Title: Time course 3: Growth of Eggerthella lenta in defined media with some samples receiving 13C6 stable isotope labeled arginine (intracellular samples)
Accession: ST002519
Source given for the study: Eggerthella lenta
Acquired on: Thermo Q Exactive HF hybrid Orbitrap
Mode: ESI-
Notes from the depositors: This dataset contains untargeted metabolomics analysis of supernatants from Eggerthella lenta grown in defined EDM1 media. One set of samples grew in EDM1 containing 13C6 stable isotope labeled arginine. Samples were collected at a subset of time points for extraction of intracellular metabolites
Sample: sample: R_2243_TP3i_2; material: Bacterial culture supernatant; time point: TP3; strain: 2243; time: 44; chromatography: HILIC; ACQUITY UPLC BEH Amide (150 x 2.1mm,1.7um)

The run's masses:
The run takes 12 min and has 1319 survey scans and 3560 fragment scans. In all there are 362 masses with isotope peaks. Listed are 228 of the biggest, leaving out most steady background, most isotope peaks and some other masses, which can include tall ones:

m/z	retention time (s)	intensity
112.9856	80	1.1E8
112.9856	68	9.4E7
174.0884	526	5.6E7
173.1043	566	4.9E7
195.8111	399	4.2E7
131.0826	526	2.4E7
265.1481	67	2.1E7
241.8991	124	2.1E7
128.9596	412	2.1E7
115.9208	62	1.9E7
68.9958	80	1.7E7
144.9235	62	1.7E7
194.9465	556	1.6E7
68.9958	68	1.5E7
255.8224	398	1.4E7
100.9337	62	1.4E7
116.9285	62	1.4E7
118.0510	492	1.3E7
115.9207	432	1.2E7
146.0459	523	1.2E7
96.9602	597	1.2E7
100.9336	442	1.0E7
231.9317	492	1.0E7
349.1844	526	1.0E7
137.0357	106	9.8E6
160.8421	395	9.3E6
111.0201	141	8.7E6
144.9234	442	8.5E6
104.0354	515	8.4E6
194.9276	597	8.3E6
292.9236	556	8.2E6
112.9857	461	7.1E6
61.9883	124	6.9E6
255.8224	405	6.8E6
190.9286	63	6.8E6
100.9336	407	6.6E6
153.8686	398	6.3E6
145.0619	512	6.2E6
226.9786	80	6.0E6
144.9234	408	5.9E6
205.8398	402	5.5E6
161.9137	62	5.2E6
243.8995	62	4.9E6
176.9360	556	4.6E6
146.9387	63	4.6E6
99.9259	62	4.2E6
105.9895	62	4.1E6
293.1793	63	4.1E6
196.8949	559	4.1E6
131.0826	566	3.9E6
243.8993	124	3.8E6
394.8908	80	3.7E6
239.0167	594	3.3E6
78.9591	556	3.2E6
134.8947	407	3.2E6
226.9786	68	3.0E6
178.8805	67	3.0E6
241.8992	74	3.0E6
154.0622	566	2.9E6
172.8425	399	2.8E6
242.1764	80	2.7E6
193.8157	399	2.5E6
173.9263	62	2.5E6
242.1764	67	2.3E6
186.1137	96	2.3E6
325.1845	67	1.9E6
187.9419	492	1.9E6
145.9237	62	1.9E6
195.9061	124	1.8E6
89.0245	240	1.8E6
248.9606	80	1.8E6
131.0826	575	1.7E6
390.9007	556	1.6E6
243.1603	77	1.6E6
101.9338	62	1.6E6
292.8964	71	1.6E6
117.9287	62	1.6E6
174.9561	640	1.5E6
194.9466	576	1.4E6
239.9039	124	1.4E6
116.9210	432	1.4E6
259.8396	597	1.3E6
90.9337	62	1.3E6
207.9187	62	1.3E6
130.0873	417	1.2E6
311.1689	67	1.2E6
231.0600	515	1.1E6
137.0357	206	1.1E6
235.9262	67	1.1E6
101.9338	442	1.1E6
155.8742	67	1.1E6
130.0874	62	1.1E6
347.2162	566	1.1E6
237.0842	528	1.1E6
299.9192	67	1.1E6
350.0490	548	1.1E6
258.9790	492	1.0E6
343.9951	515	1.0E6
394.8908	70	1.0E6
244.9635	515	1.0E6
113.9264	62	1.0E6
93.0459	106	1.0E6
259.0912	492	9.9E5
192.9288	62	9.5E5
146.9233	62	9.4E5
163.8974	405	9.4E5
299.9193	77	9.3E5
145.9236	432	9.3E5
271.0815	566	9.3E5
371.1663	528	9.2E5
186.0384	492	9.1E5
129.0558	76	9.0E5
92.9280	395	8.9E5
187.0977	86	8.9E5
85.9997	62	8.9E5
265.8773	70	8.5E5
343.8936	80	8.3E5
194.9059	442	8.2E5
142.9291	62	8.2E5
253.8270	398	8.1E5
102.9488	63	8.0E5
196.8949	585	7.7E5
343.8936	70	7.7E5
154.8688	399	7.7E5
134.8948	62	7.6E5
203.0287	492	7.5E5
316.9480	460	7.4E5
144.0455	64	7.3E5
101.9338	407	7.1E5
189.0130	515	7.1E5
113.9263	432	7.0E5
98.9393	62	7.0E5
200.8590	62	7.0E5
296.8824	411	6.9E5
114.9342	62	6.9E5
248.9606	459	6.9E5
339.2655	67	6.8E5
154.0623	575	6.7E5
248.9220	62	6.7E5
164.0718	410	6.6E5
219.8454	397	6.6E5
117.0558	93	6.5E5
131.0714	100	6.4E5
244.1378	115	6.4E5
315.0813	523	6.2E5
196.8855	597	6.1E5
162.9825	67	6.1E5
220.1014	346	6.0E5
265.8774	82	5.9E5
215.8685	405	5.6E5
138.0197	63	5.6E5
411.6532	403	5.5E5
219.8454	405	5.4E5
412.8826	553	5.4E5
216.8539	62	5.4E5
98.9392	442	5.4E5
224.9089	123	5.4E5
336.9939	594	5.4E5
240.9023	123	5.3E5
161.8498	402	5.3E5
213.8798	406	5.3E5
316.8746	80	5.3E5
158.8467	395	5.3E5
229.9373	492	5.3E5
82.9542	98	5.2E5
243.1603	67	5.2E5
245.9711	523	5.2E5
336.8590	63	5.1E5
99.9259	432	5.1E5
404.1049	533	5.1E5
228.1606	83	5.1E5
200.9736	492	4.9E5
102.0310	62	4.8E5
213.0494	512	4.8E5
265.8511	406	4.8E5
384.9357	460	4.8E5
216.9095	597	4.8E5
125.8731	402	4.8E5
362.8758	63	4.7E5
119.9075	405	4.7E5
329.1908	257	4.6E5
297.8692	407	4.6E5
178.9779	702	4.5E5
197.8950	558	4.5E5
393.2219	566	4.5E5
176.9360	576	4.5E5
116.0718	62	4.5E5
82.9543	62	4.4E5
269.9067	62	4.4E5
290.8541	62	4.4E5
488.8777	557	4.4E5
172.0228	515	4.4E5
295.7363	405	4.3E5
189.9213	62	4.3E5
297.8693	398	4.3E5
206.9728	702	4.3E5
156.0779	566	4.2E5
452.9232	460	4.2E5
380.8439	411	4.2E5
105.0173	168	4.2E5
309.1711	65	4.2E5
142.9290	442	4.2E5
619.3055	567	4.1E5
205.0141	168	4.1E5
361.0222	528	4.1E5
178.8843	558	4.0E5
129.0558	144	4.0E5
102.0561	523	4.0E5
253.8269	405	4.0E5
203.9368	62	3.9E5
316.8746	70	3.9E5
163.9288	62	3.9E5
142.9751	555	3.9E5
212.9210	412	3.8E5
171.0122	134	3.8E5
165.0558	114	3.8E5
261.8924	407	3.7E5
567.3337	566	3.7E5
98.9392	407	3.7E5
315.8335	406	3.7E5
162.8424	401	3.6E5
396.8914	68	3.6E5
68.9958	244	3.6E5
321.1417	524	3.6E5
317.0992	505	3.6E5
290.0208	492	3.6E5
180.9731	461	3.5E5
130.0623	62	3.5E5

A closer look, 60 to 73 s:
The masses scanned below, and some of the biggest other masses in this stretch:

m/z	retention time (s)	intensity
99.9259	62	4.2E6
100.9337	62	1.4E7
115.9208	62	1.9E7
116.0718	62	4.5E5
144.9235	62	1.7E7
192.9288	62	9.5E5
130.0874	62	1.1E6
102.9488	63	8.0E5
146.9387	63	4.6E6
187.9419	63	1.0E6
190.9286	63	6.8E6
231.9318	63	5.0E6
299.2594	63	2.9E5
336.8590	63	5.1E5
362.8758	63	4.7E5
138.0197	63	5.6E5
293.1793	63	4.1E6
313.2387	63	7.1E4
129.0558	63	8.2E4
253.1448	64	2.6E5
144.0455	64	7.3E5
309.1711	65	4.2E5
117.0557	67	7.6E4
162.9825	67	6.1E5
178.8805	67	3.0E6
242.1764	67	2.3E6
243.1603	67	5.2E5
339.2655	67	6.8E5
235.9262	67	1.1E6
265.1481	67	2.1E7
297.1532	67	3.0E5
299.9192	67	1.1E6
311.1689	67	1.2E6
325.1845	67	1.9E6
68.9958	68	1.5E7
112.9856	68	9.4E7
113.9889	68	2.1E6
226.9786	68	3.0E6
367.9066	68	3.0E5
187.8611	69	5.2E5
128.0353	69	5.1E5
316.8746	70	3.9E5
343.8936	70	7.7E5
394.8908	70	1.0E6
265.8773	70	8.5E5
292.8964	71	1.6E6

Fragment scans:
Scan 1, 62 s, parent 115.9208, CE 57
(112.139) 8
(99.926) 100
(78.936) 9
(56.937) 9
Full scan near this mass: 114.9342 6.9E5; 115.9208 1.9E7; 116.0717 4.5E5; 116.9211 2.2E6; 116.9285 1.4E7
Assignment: Reads as inorganic or metal-containing ion.

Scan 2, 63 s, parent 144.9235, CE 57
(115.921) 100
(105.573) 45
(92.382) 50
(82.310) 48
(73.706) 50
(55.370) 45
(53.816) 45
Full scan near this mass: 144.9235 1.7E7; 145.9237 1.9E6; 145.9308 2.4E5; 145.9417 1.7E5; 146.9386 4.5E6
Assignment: Reads as inorganic or metal-containing ion. A better scan would help confirm this.

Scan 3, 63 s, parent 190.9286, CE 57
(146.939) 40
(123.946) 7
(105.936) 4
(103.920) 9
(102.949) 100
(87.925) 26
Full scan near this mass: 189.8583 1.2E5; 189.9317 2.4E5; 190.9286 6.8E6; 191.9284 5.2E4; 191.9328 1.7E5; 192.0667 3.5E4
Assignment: Reads as inorganic or metal-containing ion.

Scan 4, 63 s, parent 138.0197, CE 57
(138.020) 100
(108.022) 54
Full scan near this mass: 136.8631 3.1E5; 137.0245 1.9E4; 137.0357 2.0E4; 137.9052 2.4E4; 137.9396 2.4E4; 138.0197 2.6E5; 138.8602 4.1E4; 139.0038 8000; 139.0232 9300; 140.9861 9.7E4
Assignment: Likely formula C6H5NO3 ([M-H]-, ion C6H4NO3-).

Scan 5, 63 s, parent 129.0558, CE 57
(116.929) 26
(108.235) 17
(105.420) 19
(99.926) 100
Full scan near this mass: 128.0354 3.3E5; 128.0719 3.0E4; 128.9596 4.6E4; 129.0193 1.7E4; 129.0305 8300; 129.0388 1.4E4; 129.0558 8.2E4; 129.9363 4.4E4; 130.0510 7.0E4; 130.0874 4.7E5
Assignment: Tentative composition C6H9O3-. Much of the strong signal is not assigned to this ion. The spectrum may be mixed.

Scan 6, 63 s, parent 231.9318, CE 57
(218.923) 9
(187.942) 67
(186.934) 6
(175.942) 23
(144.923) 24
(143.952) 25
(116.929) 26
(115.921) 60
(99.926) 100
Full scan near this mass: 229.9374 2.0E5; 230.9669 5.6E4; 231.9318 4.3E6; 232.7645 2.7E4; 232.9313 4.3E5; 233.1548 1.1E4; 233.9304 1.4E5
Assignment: Reads as inorganic or metal-containing ion.

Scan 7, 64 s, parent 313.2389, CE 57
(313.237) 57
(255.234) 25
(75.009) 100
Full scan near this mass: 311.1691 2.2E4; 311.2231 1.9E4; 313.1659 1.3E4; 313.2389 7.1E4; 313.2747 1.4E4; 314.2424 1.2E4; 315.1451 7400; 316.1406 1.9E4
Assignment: Likely formula C18H34O4 ([M-H]-, ion C18H33O4-).
Peak formulas, by exact mass:
- 313.237: C18H33O4- precursor
- 255.234: C16H31O2- (C2H2O2 lost)
- 75.009: C2H3O3-

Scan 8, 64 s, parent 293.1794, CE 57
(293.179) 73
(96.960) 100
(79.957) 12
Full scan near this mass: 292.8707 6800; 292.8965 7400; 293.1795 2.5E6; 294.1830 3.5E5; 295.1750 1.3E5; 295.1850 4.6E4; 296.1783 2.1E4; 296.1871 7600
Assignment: Likely formula C14H30O4S ([M-H]-, ion C14H29O4S-).
Peak formulas, by exact mass:
- 293.179: C14H29O4S- precursor
- 96.960: HO4S-

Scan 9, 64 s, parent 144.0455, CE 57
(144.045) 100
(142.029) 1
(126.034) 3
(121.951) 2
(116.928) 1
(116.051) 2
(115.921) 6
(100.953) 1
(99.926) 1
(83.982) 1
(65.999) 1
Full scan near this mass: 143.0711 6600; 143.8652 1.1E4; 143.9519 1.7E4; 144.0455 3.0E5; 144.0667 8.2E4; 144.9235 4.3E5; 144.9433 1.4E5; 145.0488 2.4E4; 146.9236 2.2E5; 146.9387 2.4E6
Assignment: Likely formula C9H7NO ([M-H]-, ion C9H6NO-).

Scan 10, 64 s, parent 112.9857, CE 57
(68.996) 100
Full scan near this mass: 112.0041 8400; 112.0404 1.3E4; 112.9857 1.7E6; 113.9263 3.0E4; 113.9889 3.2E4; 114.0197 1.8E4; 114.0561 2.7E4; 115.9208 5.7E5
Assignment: Likely Trifluoroacetic acid, O=C(O)C(F)(F)F (C2HF3O2, [M-H]-). A better scan would help confirm this.
Ranked candidates for C2HF3O2 [M-H]-:
- 72% Trifluoroacetic acid, O=C(O)C(F)(F)F
- 28% not listed
Peak formulas, by exact mass:
- 68.996: CF3- (CO2 lost)

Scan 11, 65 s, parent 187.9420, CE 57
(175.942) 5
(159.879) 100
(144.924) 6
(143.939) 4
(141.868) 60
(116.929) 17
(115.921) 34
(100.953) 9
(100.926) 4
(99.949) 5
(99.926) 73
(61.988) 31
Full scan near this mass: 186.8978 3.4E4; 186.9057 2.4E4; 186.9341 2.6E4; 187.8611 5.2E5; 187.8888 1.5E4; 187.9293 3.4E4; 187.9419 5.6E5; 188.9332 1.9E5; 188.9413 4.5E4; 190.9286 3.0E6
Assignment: Reads as inorganic or metal-containing ion. The spectrum may be mixed.

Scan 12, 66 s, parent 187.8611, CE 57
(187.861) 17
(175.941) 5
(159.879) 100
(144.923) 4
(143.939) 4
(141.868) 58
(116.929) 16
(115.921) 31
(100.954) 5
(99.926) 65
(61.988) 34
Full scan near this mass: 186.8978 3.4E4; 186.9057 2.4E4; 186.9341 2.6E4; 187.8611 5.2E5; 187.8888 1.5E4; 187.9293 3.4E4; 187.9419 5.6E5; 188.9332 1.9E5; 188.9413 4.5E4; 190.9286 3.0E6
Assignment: Reads as inorganic or metal-containing ion. The spectrum may be mixed.

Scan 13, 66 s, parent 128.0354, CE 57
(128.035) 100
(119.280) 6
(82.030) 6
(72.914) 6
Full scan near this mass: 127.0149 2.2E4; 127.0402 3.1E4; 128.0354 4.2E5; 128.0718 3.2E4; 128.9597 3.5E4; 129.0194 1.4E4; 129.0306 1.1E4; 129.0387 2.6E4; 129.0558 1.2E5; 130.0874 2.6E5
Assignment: The ion is C5H6NO3-. A better scan would help confirm this.

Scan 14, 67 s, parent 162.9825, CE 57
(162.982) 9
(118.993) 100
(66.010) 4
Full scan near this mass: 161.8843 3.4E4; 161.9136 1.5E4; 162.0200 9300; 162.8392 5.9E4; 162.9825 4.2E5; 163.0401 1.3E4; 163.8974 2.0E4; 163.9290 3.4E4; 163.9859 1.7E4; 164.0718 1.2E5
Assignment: Likely PFPrA, O=C(O)C(F)(F)C(F)(F)F (C3HF5O2, [M-H]-).
Ranked candidates for C3HF5O2 [M-H]-:
- 84% PFPrA, O=C(O)C(F)(F)C(F)(F)F
- 16% not listed
Peak formulas, by exact mass:
- 162.982: C3F5O2- precursor
- 118.993: C2F5- (CO2 lost)

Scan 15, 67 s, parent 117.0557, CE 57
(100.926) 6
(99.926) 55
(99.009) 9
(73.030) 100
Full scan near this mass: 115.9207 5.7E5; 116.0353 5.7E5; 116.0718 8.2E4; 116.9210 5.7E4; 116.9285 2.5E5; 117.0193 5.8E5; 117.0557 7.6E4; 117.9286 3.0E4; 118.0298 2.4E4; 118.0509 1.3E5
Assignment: Tentative composition C5H9O3-. The call may need more than this one scan. The spectrum may be mixed.
Ranked candidates for C5H10O3 [M-H]-:
- 30% 2-Hydroxy-3-methylbutyric acid, CC(C)C(O)C(=O)O
- 7% CCCC(O)C(=O)O
- 4% 2-hydroxy-2-methylbutyric acid, CCC(C)(O)C(=O)O
- 4% 5-hydroxypentanoic acid, O=C(O)CCCCO
- 55% not listed
Peak formulas, by exact mass:
- 73.030: C3H5O2- (C2H4O lost)

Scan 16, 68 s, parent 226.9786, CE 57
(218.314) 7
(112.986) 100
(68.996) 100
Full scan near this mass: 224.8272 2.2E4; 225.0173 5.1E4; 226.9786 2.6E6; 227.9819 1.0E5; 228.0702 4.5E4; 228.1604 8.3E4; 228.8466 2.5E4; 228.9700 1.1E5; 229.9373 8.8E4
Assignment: Comes out with scan 10, and together they fit one molecule, C2HF3O2, as [M-H]- there and [2M-H]- here. That would make the ion C4HF6O4-.
Peak formulas, by exact mass:
- 112.986: C2F3O2-
- 68.996: CF3-

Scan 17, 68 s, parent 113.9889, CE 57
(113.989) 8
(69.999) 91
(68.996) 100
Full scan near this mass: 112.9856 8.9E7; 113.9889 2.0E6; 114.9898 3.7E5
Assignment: Likely Trifluoroacetic acid, O=C(O)C(F)(F)F (C2HF3O2, [M-H]-). The selected precursor is its M+1 isotope peak.

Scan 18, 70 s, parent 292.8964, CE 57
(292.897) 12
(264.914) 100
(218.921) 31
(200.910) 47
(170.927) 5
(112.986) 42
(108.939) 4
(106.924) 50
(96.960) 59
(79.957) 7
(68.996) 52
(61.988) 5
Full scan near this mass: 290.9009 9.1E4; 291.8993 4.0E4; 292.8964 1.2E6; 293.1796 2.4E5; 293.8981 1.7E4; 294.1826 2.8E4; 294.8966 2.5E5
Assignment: Reads as inorganic or metal-containing ion.

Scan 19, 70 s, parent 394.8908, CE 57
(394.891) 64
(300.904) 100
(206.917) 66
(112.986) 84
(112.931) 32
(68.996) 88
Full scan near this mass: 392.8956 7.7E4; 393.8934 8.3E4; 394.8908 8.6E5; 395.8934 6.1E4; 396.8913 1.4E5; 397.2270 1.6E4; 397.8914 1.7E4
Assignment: Reads as inorganic or metal-containing ion.

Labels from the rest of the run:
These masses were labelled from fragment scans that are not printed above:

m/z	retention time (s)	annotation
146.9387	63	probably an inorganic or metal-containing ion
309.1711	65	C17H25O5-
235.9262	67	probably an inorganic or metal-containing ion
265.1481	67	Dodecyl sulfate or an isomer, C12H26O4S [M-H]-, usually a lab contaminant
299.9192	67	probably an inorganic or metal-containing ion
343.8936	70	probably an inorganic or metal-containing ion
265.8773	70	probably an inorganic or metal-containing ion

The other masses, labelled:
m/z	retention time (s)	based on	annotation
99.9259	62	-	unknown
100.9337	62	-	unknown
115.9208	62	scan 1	probably an inorganic or metal-containing ion
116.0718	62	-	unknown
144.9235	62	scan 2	probably an inorganic or metal-containing ion
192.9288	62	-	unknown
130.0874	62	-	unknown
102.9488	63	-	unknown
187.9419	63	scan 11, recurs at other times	probably an inorganic or metal-containing ion (perhaps background, or a peak's tail)
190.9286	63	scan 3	probably an inorganic or metal-containing ion
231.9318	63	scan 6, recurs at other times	probably an inorganic or metal-containing ion (perhaps background, or a peak's tail)
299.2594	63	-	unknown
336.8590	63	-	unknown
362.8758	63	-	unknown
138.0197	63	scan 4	probably C6H5NO3 [M-H]-
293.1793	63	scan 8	probably C14H30O4S [M-H]-
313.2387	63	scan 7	probably C18H34O4 [M-H]-
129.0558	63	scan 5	tentatively C6H9O3- (the spectrum may be mixed)
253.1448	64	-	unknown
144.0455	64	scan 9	probably C9H7NO [M-H]-
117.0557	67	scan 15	tentatively C5H9O3- (the spectrum may be mixed)
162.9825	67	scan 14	likely PFPrA, C3HF5O2 [M-H]-
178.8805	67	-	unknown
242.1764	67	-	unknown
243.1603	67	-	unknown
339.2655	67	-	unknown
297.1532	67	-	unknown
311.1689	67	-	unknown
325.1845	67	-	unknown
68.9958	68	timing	probably an in-source fragment of the molecule that gives 112.9856 (likely Trifluoroacetic acid), usually a lab contaminant
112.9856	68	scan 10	likely Trifluoroacetic acid, C2HF3O2 [M-H]-, usually a lab contaminant
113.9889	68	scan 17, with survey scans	probably an isotope peak of 112.9856
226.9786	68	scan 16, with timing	probably [2M-H]- of the molecule that gives 112.9856 (likely Trifluoroacetic acid), usually a lab contaminant
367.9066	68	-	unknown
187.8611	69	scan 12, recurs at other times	probably an inorganic or metal-containing ion (perhaps background, or a peak's tail)
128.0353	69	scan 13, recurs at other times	probably C5H6NO3- (perhaps background, or a peak's tail)
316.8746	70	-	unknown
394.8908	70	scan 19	probably an inorganic or metal-containing ion
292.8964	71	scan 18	probably an inorganic or metal-containing ion

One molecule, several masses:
- At 68 s, 3 masses probably come from one molecule, likely Trifluoroacetic acid (C2HF3O2), usually a lab contaminant: 112.9856 [M-H]-, 226.9786 [2M-H]- and 68.9958 fragment.